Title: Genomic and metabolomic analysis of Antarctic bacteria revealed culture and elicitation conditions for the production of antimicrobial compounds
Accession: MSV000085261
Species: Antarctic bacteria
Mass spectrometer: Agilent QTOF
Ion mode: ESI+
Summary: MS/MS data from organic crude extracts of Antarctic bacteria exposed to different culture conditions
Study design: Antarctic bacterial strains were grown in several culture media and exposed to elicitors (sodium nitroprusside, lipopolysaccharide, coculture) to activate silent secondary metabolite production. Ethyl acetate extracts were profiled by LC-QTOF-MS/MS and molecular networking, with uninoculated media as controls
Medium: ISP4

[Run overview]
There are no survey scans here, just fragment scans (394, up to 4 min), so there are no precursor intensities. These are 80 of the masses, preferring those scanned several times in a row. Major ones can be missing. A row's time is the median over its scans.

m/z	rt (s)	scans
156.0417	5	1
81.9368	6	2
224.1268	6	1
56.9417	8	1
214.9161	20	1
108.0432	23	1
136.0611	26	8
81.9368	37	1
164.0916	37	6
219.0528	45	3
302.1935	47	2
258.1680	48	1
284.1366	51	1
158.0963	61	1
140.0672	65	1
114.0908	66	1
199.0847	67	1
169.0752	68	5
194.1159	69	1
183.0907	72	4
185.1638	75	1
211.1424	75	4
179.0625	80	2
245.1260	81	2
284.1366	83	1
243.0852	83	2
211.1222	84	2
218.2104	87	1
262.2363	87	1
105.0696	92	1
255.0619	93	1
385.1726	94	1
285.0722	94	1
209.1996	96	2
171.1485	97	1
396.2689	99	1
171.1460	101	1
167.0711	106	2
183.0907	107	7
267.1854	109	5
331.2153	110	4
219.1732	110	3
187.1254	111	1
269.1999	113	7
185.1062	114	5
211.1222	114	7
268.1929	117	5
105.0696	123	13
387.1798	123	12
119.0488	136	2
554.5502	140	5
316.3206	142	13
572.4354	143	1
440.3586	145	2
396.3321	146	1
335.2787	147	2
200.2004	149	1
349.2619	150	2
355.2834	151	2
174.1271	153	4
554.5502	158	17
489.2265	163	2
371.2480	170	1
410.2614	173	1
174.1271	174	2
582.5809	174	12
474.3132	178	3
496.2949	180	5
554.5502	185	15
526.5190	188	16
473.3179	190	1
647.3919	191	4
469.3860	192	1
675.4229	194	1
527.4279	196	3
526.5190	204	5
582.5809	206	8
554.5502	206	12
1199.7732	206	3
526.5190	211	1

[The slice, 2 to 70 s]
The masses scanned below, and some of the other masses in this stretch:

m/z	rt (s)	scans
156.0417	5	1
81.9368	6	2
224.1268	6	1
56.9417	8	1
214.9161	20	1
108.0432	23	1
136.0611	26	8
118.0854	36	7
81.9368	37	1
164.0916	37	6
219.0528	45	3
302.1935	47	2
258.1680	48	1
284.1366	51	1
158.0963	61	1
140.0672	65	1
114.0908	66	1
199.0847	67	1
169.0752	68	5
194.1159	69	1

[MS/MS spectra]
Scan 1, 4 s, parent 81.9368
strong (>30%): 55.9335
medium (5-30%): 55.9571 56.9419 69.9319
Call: Likely inorganic or metal-containing ion.

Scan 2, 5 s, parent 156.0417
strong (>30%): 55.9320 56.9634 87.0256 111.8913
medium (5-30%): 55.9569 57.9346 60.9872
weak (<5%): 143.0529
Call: Ion formula probably C5H11KNO2+. Another ion of the same compound would help confirm this. Much of the strong signal is not assigned to this ion.

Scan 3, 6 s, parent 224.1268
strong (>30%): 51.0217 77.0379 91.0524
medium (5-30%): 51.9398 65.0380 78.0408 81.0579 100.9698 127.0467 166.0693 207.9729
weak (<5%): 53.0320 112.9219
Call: Ion formula C12H18NO3+; adduct and structure open. This scan alone may not settle the call.
Annotated peaks:
  91.0524 C7H7+ loss of C5H11NO3
  77.0379 C6H5+ loss of C6H13NO3
  65.0380 C5H5+ loss of C7H13NO3
  51.0217 C4H3+ loss of C8H15NO3

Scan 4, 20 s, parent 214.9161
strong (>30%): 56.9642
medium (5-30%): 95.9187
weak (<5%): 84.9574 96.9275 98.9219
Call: Likely inorganic or metal-containing ion.

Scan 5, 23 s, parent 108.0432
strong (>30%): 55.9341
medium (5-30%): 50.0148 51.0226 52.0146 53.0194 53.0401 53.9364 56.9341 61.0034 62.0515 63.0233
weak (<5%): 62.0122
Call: Ion formula C6H6NO+; adduct and structure open. This scan alone may not settle the call. Much of the strong signal is not assigned to this ion.

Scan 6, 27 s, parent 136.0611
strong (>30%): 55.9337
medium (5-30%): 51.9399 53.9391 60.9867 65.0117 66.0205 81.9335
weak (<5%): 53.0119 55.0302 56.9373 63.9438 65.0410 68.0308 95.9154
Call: Ion formula probably C5H6N5+. Much of the strong signal is not assigned to this ion.

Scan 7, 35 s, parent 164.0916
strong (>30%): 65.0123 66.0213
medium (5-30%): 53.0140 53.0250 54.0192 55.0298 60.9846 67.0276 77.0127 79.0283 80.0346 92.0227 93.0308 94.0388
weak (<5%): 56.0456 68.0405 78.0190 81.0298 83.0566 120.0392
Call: [M+H]+ of C7H9N5, probably 6-dimethylaminopurine, CN(C)c1ncnc2nc[nH]c12.
Annotated peaks:
  94.0388 C4H4N3+ loss of C3H6N2
  92.0227 C4H2N3+ loss of C3H8N2
  79.0283 C4H3N2+ loss of C3H7N3
  77.0127 C4HN2+ loss of C3H9N3
  65.0123 C3HN2+ loss of C4H9N3
  55.0298 C2H3N2+ loss of C5H7N3
  53.0140 C2HN2+ loss of C5H9N3
Possible structures for C7H9N5 [M+H]+ (probability):
  6-dimethylaminopurine, CN(C)c1ncnc2nc[nH]c12 87%
  not listed 13%

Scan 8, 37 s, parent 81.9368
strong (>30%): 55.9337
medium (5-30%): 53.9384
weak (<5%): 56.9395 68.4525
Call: Likely inorganic or metal-containing ion.

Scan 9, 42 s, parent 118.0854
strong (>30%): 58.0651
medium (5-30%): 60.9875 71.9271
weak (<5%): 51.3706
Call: Ion formula C5H12NO2+; adduct and structure open.
Annotated peaks:
  58.0651 C3H8N+ loss of C2H4O2

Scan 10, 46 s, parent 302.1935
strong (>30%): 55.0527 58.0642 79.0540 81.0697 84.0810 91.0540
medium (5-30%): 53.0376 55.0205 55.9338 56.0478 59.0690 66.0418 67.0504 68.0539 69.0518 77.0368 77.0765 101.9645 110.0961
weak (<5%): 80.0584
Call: Likely formula C15H27NO5 ([M+H]+, ion C15H28NO5+).
Annotated peaks:
  110.0961 C7H12N+ loss of C8H16O5
  91.0540 C7H7+
  84.0810 C5H10N+
  81.0697 C6H9+
  79.0540 C6H7+
  77.0368 C6H5+
  58.0642 C3H8N+
  56.0478 C3H6N+
  55.0527 C4H7+
  53.0376 C4H5+
Possible structures for C15H27NO5 [M+H]+ (probability):
  CC1(C)CC(OC(=O)CCC(=O)O)CC(C)(C)N1CCO 11%
  CC1(C)CC(O)CC(C)(C)N1CCOC(=O)CCC(=O)O 4%
  not listed 85%

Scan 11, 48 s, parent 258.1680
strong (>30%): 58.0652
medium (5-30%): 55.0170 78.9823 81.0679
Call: Ion formula probably C13H24NO4+. This scan alone may not settle the call.
Annotated peaks:
  58.0652 C3H8N+
  55.0170 C3H3O+

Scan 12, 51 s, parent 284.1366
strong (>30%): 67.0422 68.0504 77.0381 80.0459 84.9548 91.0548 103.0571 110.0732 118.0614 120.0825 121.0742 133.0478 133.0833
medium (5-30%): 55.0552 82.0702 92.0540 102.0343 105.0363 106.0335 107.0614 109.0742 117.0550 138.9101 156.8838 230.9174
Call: Likely formula C16H17N3O2 ([M+H]+, ion C16H18N3O2+). This scan alone may not settle the call.
Annotated peaks:
  121.0742 C7H9N2+ loss of C9H9NO2
  118.0614 C3H8N3O2+ loss of C13H10
  109.0742 C6H9N2+ loss of C10H9NO2
  107.0614 C6H7N2+ loss of C10H11NO2
  102.0343 C7H4N+ loss of C9H14N2O2
  91.0548 C7H7+ loss of C9H11N3O2
  77.0381 C6H5+
  68.0504 C4H6N+
  55.0552 C4H7+

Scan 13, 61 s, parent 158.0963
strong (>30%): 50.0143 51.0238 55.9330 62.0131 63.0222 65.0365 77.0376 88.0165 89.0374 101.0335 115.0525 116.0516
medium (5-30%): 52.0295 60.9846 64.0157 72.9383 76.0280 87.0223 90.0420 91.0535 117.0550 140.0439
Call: Ranked ion formulas (unconfirmed): C11H12N+ 0.96. Top candidate: [M+H]+ of C11H11N. If C11H12N+: fragments: 115.0525 C9H7+, 91.0535 C7H7+, 89.0374 C7H5+, 77.0376 C6H5+, 63.0222 C5H3+, 51.0238 C4H3+. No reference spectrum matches.

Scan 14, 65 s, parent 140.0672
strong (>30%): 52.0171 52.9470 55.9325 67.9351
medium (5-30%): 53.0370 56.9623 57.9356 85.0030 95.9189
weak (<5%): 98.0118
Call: Ion formula C5H11NNaO2+; adduct and structure open. Another ion of the same compound would help confirm this. Much of the strong signal is not assigned to this ion.

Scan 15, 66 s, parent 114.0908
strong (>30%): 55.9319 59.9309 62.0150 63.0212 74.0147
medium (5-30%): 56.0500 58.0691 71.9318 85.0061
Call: Likely formula C6H11NO ([M+H]+, ion C6H12NO+). Much of the strong signal is not assigned to this ion.

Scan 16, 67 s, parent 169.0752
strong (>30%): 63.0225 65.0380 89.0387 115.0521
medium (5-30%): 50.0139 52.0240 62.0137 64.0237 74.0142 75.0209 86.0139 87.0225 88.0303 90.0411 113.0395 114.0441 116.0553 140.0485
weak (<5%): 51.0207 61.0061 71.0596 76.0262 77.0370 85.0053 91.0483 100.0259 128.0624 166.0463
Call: [M+H]+ of C11H8N2; best candidate, uncertain: Norharman, c1ccc2c(c1)[nH]c1cnccc12.
Annotated peaks:
  140.0485 C10H6N+ loss of CH3N
  113.0395 C9H5+ loss of C2H4N2
  89.0387 C7H5+ loss of C4H4N2
  65.0380 C5H5+ loss of C6H4N2
  63.0225 C5H3+ loss of C6H6N2
Possible structures for C11H8N2 [M+H]+ (probability):
  Norharman, c1ccc2c(c1)[nH]c1cnccc12 53%
  C1=Cc2c[nH]c3cccc(c23)C=N1 4%
  not listed 43%

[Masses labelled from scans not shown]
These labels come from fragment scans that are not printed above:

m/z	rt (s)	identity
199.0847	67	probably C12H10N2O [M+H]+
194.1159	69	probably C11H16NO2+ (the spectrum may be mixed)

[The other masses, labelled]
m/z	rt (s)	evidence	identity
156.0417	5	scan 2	tentatively C5H11KNO2+ (the spectrum may be mixed)
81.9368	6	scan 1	probably an inorganic or metal-containing ion
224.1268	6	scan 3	probably C12H18NO3+
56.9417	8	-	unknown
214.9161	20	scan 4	probably an inorganic or metal-containing ion
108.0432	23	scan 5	probably C6H6NO+ (the spectrum may be mixed)
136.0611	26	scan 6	tentatively C5H6N5+ (the spectrum may be mixed)
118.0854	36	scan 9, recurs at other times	C5H12NO2+ (perhaps background, or a peak's tail)
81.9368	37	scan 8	probably an inorganic or metal-containing ion
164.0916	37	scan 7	likely 6-dimethylaminopurine, C7H9N5 [M+H]+
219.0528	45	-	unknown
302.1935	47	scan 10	probably C15H27NO5 [M+H]+
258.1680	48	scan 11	tentatively C13H24NO4+
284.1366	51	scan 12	probably C16H17N3O2 [M+H]+
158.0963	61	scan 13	unknown
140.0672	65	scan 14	probably C5H11NNaO2+ (the spectrum may be mixed)
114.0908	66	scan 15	probably C6H11NO [M+H]+ (the spectrum may be mixed)
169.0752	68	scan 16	tentatively Norharman, C11H8N2 [M+H]+